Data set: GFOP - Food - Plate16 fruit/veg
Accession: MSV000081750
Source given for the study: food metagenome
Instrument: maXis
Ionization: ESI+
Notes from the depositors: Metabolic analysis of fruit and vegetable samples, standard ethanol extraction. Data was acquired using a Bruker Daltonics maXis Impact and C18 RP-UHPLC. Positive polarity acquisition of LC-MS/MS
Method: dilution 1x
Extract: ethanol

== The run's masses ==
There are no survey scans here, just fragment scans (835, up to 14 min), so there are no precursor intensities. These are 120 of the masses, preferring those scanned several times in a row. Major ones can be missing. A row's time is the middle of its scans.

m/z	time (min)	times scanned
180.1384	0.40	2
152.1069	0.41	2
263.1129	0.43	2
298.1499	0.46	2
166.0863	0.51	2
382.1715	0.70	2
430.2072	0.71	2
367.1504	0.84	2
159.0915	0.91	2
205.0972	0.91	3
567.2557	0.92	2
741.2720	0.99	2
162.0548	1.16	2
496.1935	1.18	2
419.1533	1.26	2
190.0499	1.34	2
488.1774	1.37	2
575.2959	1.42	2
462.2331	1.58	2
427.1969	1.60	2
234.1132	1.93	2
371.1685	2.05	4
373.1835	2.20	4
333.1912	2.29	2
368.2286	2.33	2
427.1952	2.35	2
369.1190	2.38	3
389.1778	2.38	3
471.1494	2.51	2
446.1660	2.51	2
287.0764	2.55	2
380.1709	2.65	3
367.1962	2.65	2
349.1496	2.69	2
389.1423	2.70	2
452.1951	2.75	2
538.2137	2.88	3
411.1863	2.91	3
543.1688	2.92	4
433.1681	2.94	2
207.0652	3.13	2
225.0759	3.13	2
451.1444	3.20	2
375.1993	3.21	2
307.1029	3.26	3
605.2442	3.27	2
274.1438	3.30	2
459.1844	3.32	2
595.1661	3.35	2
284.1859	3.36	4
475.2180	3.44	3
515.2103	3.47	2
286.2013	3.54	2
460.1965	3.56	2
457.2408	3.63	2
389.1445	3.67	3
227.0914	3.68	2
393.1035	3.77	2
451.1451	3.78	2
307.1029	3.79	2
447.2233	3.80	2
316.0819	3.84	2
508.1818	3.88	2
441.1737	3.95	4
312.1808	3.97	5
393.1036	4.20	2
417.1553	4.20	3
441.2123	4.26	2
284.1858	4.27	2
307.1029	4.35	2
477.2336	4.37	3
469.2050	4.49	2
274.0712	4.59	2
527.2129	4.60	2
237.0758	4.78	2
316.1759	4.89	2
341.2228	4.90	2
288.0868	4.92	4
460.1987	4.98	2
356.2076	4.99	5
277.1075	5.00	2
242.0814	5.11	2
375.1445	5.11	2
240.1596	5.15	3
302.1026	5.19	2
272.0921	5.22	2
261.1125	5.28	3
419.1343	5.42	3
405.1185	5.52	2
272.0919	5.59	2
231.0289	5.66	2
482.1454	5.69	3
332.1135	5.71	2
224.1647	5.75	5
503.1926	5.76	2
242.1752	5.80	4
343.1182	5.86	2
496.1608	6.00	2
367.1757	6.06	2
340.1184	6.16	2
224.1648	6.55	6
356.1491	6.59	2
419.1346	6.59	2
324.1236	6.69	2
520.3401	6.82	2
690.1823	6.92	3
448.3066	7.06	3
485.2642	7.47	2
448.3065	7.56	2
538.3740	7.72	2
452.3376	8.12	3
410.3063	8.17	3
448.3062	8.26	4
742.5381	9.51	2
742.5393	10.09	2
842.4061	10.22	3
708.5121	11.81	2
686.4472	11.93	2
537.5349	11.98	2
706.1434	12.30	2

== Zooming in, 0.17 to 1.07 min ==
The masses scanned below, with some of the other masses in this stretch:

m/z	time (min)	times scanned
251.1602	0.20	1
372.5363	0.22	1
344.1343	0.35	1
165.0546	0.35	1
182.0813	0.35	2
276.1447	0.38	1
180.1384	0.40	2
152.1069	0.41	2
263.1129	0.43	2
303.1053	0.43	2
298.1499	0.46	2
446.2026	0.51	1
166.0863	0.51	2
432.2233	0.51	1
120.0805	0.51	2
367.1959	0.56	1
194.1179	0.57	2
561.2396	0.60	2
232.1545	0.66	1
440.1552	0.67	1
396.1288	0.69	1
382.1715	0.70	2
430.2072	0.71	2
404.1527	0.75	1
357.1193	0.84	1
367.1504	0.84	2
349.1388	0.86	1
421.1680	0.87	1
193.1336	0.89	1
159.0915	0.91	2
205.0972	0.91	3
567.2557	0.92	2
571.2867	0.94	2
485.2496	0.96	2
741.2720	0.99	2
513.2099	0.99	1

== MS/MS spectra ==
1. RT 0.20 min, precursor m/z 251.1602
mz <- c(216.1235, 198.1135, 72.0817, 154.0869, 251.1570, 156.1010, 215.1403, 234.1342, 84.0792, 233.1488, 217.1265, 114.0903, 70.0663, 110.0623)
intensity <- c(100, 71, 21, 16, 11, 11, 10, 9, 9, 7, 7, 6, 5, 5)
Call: C10H23N2O5+; most likely C10H22N2O5 as [M+H]+. No structure assigned. This scan alone may not settle the call. (p = 0.89).
Assigned peaks:
  72.0817 C4H10N+ (loss of C6H13NO5)
  114.0903 C6H12NO+ (loss of C4H11NO4)
  154.0869 C8H12NO2+
  156.1010 C8H14NO2+
  216.1235 C10H18NO4+ (loss of H2O + NH3)
  233.1488 C10H21N2O4+ (loss of H2O)
  234.1342 C10H20NO5+ (loss of NH3)
  251.1570 precursor

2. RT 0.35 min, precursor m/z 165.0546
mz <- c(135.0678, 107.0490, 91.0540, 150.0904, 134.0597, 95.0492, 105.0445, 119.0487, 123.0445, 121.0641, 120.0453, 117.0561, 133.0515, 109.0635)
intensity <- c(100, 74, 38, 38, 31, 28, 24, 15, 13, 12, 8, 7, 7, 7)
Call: Tentative composition C9H9O3+. Much of the strong signal is not assigned to this ion.

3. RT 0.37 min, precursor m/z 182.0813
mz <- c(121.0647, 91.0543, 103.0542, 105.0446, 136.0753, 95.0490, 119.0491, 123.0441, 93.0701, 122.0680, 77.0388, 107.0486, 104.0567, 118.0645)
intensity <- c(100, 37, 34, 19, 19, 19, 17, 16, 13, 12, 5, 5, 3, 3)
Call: Composition C9H12NO3+; not identified further. (p = 1.00).
Assigned peaks:
  77.0388 C6H5+ (loss of C3H7NO3)
  91.0543 C7H7+ (loss of C2H5NO3)
  93.0701 C7H9+ (loss of C2H3NO3)
  95.0490 C6H7O+ (loss of C3H5NO2)
  103.0542 C8H7+ (loss of CH5NO3)
  119.0491 C8H7O+ (loss of CH5NO2)
  121.0647 C8H9O+ (loss of CH3NO2)
  123.0441 C7H7O2+ (loss of C2H5NO)
  136.0753 C8H10NO+ (loss of CH2O2)

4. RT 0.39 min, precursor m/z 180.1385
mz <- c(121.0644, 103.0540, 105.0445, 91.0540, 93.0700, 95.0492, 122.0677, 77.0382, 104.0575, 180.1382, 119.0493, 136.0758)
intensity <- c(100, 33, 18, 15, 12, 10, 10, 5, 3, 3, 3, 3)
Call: [M]+ of C11H18NO, probably Candicine, C[N+](C)(C)CCc1ccc(O)cc1. (p = 0.82). Class: Benzene and substituted derivatives.
Structure candidates for C11H18NO [M]+, most likely first:
  Candicine, C[N+](C)(C)CCc1ccc(O)cc1 (82%)
  none of these (18%)
Assigned peaks:
  77.0382 C6H5+ phenyl
  91.0540 C7H7+ benzyl/tropylium
  93.0700 C7H9+ (loss of C4H9NO)
  95.0492 C6H7O+ (loss of C5H11N)
  103.0540 C8H7+
  121.0644 C8H9O+ (loss of C3H9N)
  180.1382 precursor

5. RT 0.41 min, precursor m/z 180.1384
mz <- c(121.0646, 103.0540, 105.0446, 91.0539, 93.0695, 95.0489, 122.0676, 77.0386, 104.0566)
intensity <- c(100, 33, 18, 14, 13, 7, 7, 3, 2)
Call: [M]+ of C11H18NO, probably Candicine, C[N+](C)(C)CCc1ccc(O)cc1. (p = 0.82).
Structure candidates for C11H18NO [M]+, most likely first:
  Candicine, C[N+](C)(C)CCc1ccc(O)cc1 (82%)
  none of these (18%)
Assigned peaks:
  91.0539 C7H7+ benzyl/tropylium
  93.0695 C7H9+ (loss of C4H9NO)
  95.0489 C6H7O+ (loss of C5H11N)
  103.0540 C8H7+
  121.0646 C8H9O+ (loss of C3H9N)

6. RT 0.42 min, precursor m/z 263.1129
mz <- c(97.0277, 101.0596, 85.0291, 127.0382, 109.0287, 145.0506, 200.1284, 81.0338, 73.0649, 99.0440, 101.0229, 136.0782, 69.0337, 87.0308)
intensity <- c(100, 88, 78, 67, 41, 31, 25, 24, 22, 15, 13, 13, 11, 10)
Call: Composition C11H19O7+; not identified further. (p = 0.99).
Assigned peaks:
  69.0337 C4H5O+ (loss of C7H14O6)
  73.0649 C4H9O+ (loss of C7H10O6)
  81.0338 C5H5O+ (loss of C6H14O6)
  85.0291 C4H5O2+ (loss of C7H14O5)
  97.0277 C5H5O2+ (loss of C6H14O5)
  99.0440 C5H7O2+ (loss of C6H12O5)
  101.0229 C4H5O3+ (loss of C7H14O4)
  101.0596 C5H9O2+ (loss of C6H10O5)
  109.0287 C6H5O2+
  127.0382 C6H7O3+ (loss of C5H12O4)

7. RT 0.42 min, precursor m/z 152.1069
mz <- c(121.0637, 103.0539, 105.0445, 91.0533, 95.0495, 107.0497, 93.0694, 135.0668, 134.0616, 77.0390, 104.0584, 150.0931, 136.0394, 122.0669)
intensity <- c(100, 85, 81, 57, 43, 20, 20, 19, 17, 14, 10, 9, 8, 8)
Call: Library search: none. Formula: undetermined. Losses from the precursor: CH5N to 121.0637, C2H7N to 107.0497. Low-mass fragments fit 95.0495 C6H7O+, 93.0694 C7H9+, 77.0390 C6H5+.

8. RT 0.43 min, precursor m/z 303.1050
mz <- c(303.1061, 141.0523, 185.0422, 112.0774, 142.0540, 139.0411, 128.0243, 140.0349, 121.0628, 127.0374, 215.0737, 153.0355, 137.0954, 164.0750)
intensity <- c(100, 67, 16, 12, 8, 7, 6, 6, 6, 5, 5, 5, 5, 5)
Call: C11H20NaO8+; most likely C11H20O8 as [M+Na]+. No structure assigned. This scan alone may not settle the call. (p = 0.92).
Assigned peaks:
  121.0628 C6H10NaO+ (loss of C5H10O7)
  127.0374 C4H8NaO3+ (loss of C7H12O5)
  137.0954 C9H13O+
  141.0523 C5H10NaO3+ (loss of C6H10O5)
  185.0422 C6H10NaO5+ (loss of C5H10O3)
  303.1061 precursor

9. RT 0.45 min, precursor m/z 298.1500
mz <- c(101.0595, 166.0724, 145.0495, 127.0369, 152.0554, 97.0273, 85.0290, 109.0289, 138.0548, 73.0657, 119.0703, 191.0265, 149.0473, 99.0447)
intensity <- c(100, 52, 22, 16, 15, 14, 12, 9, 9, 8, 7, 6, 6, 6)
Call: Comes out with scan 8, and together they fit one molecule, C11H20O8, as [M+Na]+ there and [M+NH4]+ here. So this ion is probably C11H24NO8+.
Assigned peaks:
  73.0657 C4H9O+
  85.0290 C4H5O2+
  99.0447 C5H7O2+
  101.0595 C5H9O2+ (loss of C6H15NO6)
  109.0289 C6H5O2+
  119.0703 C5H11O3+ (loss of C6H13NO5)
  145.0495 C6H9O4+
  152.0554 C4H10NO5+ (loss of C7H14O3)

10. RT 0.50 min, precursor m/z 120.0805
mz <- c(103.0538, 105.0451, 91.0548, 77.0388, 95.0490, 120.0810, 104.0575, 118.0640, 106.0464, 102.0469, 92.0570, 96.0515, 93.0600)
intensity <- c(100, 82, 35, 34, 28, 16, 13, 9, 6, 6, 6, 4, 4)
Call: Composition C8H10N+; not identified further. Possibly formed in the source. (p = 1.00).
Assigned peaks:
  77.0388 C6H5+ (loss of C2H5N)
  91.0548 C7H7+ (loss of CH3N)
  103.0538 C8H7+ (loss of NH3)
  120.0810 precursor

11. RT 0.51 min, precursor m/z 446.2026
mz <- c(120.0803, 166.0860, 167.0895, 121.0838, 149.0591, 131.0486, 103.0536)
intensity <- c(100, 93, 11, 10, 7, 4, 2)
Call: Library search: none. Candidate ion formulas, none certain: C20H32NO10+ 0.85. If right, neutral C20H28O10, [M+NH4]+. If C20H32NO10+: fragment formulas: 166.0860 C9H12NO2+, 149.0591 C9H9O2+, 131.0486 C9H7O+.

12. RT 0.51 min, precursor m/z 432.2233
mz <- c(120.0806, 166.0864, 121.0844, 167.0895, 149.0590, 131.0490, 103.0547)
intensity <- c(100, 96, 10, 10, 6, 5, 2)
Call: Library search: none. Formula: undetermined. Low-mass fragments fit 166.0864 C9H12NO2+, 120.0806 C8H10N+. Often a marker: 120.0806 (phenylalanine immonium); isomers are possible.

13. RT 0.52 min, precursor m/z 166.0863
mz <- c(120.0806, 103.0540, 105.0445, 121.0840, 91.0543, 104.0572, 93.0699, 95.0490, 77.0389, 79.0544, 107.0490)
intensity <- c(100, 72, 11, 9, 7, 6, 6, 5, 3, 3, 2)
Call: [M+H]+ of Phenylalanine (C9H11NO2); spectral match. NC(Cc1ccccc1)C(=O)O.
Assigned peaks:
  79.0544 C6H7+ (loss of C3H5NO2)
  91.0543 C7H7+ benzyl/tropylium
  93.0699 C7H9+ (loss of C2H3NO2)
  95.0490 C6H7O+ (loss of C3H5NO)
  103.0540 C8H7+ (loss of CH5NO2)
  120.0806 C8H10N+ phenylalanine immonium

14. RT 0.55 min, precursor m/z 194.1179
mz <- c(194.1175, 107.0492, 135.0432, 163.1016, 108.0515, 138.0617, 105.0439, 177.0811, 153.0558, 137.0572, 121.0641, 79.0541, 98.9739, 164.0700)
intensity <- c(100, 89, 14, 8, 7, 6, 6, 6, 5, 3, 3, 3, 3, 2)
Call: Tentative composition C11H16NO2+. The call may need more than this one scan. (p = 0.76).
Assigned peaks:
  107.0492 C7H7O+ (loss of C4H9NO)
  135.0432 C8H7O2+ (loss of C3H9N)
  194.1175 precursor

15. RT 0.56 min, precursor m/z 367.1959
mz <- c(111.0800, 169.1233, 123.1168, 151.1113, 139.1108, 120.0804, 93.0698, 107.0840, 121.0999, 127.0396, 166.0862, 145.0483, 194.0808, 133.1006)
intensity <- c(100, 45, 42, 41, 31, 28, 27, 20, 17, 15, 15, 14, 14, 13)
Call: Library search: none. Formula: undetermined. Low-mass fragments fit 151.1113 C10H15O+, 133.1006 C10H13+, 123.1168 C9H15+, 120.0804 C8H10N+, 111.0800 C7H11O+, 93.0698 C7H9+. Often a marker: 120.0804 (phenylalanine immonium); isomers are possible.

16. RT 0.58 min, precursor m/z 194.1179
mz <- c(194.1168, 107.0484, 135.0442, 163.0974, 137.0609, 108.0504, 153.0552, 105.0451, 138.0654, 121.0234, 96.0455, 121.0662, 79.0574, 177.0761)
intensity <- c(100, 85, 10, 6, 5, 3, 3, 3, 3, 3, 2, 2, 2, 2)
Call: Tentative composition C11H16NO2+. The call may need more than this one scan. (p = 0.76).
Assigned peaks:
  107.0484 C7H7O+ (loss of C4H9NO)
  135.0442 C8H7O2+ (loss of C3H9N)
  194.1168 precursor

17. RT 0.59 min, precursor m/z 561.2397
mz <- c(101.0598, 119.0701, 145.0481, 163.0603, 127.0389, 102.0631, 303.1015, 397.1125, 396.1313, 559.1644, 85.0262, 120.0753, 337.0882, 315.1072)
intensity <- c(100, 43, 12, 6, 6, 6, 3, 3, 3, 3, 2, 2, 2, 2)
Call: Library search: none. Formula: undetermined. Low-mass fragments fit 163.0603 C6H11O5+, 127.0389 C6H7O3+, 119.0701 C5H11O3+, 101.0598 C5H9O2+.

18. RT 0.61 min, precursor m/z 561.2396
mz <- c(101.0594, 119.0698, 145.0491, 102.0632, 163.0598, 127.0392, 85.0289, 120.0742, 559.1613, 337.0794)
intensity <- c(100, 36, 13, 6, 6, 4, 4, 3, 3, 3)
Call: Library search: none. Formula: undetermined. Low-mass fragments fit 119.0698 C5H11O3+, 101.0594 C5H9O2+.

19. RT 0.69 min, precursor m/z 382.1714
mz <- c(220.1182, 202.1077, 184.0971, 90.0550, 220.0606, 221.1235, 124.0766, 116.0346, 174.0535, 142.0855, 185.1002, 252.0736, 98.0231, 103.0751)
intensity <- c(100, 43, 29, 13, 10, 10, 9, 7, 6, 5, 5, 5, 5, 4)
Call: Tentatively CC(C)(COC1OC(CO)C(O)C(O)C1O)C(O)C(=O)NCCC(=O)O or a related isomer (C15H27NO10, [M+H]+). (p = 0.55).
Structure candidates for C15H27NO10 [M+H]+, most likely first:
  CC(C)(COC1OC(CO)C(O)C(O)C1O)C(O)C(=O)NCCC(=O)O (23%)
  none of these (77%)
Assigned peaks:
  90.0550 C3H8NO2+
  98.0231 C4H4NO2+
  116.0346 C4H6NO3+
  124.0766 C7H10NO+
  142.0855 C7H12NO2+
  184.0971 C9H14NO3+ (loss of C6H14O7)
  202.1077 C9H16NO4+ (loss of C6H12O6)
  220.1182 C9H18NO5+ (loss of C6H10O5)

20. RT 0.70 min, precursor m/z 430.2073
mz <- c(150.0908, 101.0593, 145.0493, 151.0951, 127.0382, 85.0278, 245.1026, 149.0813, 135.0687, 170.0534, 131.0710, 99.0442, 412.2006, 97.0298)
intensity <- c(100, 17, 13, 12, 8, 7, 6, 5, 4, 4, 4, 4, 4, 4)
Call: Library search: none. Formula: undetermined. Low-mass fragments fit 145.0493 C6H9O4+, 101.0593 C5H9O2+, 85.0278 C4H5O2+.

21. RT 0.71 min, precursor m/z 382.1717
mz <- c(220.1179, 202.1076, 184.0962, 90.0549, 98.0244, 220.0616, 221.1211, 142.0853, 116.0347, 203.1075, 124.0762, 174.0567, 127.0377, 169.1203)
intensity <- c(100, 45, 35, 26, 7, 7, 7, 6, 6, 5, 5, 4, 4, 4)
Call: Tentatively CC(C)(COC1OC(CO)C(O)C(O)C1O)C(O)C(=O)NCCC(=O)O or a related isomer (C15H27NO10, [M+H]+). (p = 0.66).
Structure candidates for C15H27NO10 [M+H]+, most likely first:
  CC(C)(COC1OC(CO)C(O)C(O)C1O)C(O)C(=O)NCCC(=O)O (22%)
  none of these (78%)
Assigned peaks:
  90.0549 C3H8NO2+
  98.0244 C4H4NO2+
  116.0347 C4H6NO3+
  124.0762 C7H10NO+
  142.0853 C7H12NO2+
  184.0962 C9H14NO3+ (loss of C6H14O7)
  202.1076 C9H16NO4+ (loss of C6H12O6)
  203.1075 C13H15O2+
  220.1179 C9H18NO5+ (loss of C6H10O5)

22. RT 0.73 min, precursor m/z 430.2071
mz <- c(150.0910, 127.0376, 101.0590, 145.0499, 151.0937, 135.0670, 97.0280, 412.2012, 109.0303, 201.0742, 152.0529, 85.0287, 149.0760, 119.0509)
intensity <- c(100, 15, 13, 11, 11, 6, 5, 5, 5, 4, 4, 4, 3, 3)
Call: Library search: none. Formula: undetermined. Low-mass fragments fit 150.0910 C9H12NO+, 97.0280 C5H5O2+.

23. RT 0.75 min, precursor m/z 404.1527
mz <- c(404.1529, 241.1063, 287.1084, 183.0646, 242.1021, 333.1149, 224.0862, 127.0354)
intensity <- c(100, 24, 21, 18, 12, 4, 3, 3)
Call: Comes out with scan 19, and together they fit one molecule, C15H27NO10, as [M+H]+ there and [M+Na]+ here. The ion is then C15H27NNaO10+.
Structure candidates for C15H27NO10 [M+Na]+, most likely first:
  CC(C)(COC1OC(CO)C(O)C(O)C1O)C(O)C(=O)NCCC(=O)O (15%)
  none of these (85%)
Assigned peaks:
  183.0646 C9H11O4+
  241.1063 C12H17O5+
  242.1021 C11H16NO5+
  333.1149 C12H22NaO9+ (loss of C3H5NO)
  404.1529 precursor

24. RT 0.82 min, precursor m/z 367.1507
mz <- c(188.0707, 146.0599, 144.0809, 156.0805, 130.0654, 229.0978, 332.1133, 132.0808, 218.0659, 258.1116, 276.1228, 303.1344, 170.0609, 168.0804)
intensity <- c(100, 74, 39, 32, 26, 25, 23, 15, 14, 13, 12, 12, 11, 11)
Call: Putatively 1-beta-D-Glucopyranosyl-L-tryptophan (C17H22N2O7, [M+H]+): NC(Cc1cn(C2OC(CO)C(O)C(O)C2O)c2ccccc12)C(=O)O Regioisomers cannot be ruled out by MS2.
Assigned peaks:
  130.0654 C9H8N+ indolylmethyl (quinolinium)
  132.0808 C9H10N+
  144.0809 C10H10N+
  146.0599 C9H8NO+
  156.0805 C11H10N+
  168.0804 C12H10N+ (loss of C5H13NO7)
  170.0609 C11H8NO+ (loss of C6H15NO6)
  188.0707 C11H10NO2+ (loss of C6H13NO5)
  218.0659 C8H12NO6+ (loss of C9H11NO)
  229.0978 C13H13N2O2+ (loss of C4H10O5)
  258.1116 C15H16NO3+ (loss of C2H7NO4)
  276.1228 C15H18NO4+ (loss of C2H5NO3)
  303.1344 C16H19N2O4+ (loss of CH2O2 + H2O)
  332.1133 C17H18NO6+ (loss of H2O + NH3)

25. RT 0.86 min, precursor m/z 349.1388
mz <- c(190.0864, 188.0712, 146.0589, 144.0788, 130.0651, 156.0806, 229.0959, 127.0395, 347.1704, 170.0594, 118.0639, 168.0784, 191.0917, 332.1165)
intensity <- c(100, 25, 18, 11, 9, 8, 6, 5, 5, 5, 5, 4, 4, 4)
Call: Comes out with scan 24, and the two masses fit one molecule, C17H22N2O7, as [M+H]+ there and [M+H-H2O]+ here. So this ion is probably C17H21N2O6+.
Assigned peaks:
  127.0395 C6H7O3+
  130.0651 C9H8N+
  156.0806 C11H10N+ (loss of C6H11NO6)
  170.0594 C11H8NO+ (loss of C6H13NO5)
  188.0712 C11H10NO2+ (loss of C6H11NO4)
  190.0864 C11H12NO2+ (loss of C6H9NO4)

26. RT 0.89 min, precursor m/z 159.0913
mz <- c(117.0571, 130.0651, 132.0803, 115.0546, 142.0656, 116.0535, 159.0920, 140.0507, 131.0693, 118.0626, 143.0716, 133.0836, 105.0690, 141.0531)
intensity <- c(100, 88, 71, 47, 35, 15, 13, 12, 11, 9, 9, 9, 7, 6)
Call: C10H11N2+; most likely C10H10N2 as [M+H]+. No structure assigned. (p = 0.94).
Structure candidates for C10H10N2 [M+H]+, most likely first:
  1,2,3,4-tetrahydropyrrolo[2,3-b]indole, c1ccc2c3c([nH]c2c1)NCC3 (39%)
  3-(aziridin-2-yl)-1H-indole, c1ccc2c(C3CN3)c[nH]c2c1 (10%)
  2-(1H-indol-3-yl)ethanimine, N=CCc1c[nH]c2ccccc12 (6%)
  none of these (45%)
Assigned peaks:
  105.0690 C8H9+ (loss of C2H2N2)
  115.0546 C9H7+ (loss of CH4N2)
  117.0571 C8H7N+•
  130.0651 C9H8N+ (loss of CH3N)
  132.0803 C9H10N+ (loss of HCN)
  142.0656 C10H8N+ (loss of NH3)
  159.0920 precursor

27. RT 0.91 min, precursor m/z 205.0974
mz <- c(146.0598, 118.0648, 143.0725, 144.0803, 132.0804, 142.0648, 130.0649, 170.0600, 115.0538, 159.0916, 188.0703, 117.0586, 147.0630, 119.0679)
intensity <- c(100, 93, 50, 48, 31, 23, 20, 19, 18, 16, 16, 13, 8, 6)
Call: C11H12N2O2, seen as [M+H]+. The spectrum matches Tryptophan, NC(Cc1c[nH]c2ccccc12)C(=O)O (MSI level 2). No standard was run, so an isomer is possible.
Assigned peaks:
  115.0538 C9H7+ (loss of C2H6N2O2)
  118.0648 C8H8N+ (loss of C3H5NO2)
  130.0649 C9H8N+ indolylmethyl (quinolinium)
  132.0804 C9H10N+ (loss of C2H3NO2)
  142.0648 C10H8N+ (loss of CH5NO2)
  143.0725 C10H9N+•
  144.0803 C10H10N+ (loss of CH3NO2)
  146.0598 C9H8NO+ (loss of C2H5NO)
  159.0916 C10H11N2+ tryptophan immonium
  170.0600 C11H8NO+ (loss of H2O + NH3)
  188.0703 C11H10NO2+ (loss of NH3)

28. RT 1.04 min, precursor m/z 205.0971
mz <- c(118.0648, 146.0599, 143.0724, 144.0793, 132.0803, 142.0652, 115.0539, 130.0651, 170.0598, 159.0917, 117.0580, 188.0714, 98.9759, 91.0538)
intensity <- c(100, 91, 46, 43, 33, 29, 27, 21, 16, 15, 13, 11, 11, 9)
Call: Tryptophan, C11H12N2O2, [M+H]+, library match (level 2). SMILES NC(Cc1c[nH]c2ccccc12)C(=O)O.
Assigned peaks:
  91.0538 C7H7+ (loss of C4H6N2O2)
  115.0539 C9H7+ (loss of C2H6N2O2)
  117.0580 C8H7N+•
  118.0648 C8H8N+ (loss of C3H5NO2)
  130.0651 C9H8N+ indolylmethyl (quinolinium)
  132.0803 C9H10N+ (loss of C2H3NO2)
  142.0652 C10H8N+ (loss of CH5NO2)
  143.0724 C10H9N+•
  146.0599 C9H8NO+ (loss of C2H5NO)
  159.0917 C10H11N2+ tryptophan immonium
  170.0598 C11H8NO+ (loss of H2O + NH3)
  188.0714 C11H10NO2+ (loss of NH3)

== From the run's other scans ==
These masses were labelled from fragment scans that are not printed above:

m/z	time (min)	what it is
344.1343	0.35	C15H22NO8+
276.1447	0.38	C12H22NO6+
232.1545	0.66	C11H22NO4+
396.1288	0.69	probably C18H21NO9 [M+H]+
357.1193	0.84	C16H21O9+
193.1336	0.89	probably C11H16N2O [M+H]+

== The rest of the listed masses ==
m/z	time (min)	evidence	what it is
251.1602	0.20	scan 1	probably C10H22N2O5 [M+H]+
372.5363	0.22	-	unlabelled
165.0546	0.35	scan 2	tentatively C9H9O3+ (the spectrum may be mixed)
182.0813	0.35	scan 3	C9H12NO3+
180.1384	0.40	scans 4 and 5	likely Candicine, C11H18NO [M]+
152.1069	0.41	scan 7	unlabelled
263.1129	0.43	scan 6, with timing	probably [M+H-H2O]+ of the molecule that gives 298.1499 (C11H20O8)
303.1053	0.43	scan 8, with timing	probably [M+Na]+ of the molecule that gives 298.1499 (C11H20O8)
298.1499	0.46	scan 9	probably C11H20O8 [M+NH4]+
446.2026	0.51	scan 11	unlabelled
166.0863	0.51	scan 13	putatively Phenylalanine, C9H11NO2 [M+H]+
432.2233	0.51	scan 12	unlabelled
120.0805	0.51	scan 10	C8H10N+
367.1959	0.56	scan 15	unlabelled
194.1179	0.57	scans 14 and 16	tentatively C11H16NO2+
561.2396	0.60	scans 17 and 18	unlabelled
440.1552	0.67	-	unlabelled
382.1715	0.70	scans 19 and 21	tentatively CC(C)(COC1OC(CO)C(O)C(O)C1O)C(O)C(=O)NCCC(=O)O or an isomer, C15H27NO10 [M+H]+
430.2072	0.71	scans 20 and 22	unlabelled
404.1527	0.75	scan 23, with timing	probably [M+Na]+ of the molecule that gives 382.1715 (C15H27NO10)
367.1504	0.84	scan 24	putatively 1-beta-D-Glucopyranosyl-L-tryptophan, C17H22N2O7 [M+H]+
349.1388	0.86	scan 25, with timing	probably [M+H-H2O]+ of the molecule that gives 367.1504 (putatively 1-beta-D-Glucopyranosyl-L-tryptophan)
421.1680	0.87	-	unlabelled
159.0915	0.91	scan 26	probably C10H10N2 [M+H]+
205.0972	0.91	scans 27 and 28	putatively Tryptophan, C11H12N2O2 [M+H]+
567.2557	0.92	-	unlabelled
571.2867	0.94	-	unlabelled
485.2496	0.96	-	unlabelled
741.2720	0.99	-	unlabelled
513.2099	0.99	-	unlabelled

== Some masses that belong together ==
- At 0.46 min, 3 masses probably come from one molecule, C11H20O8: 298.1499 [M+NH4]+, 303.1053 [M+Na]+ and 263.1129 [M+H-H2O]+.
- At 0.70 min, 2 masses probably come from one molecule, tentatively CC(C)(COC1OC(CO)C(O)C(O)C1O)C(O)C(=O)NCCC(=O)O or an isomer (C15H27NO10): 382.1715 [M+H]+ and 404.1527 [M+Na]+.
- At 0.84 min, 2 masses probably come from one molecule, putatively 1-beta-D-Glucopyranosyl-L-tryptophan (C17H22N2O7): 367.1504 [M+H]+ and 349.1388 [M+H-H2O]+.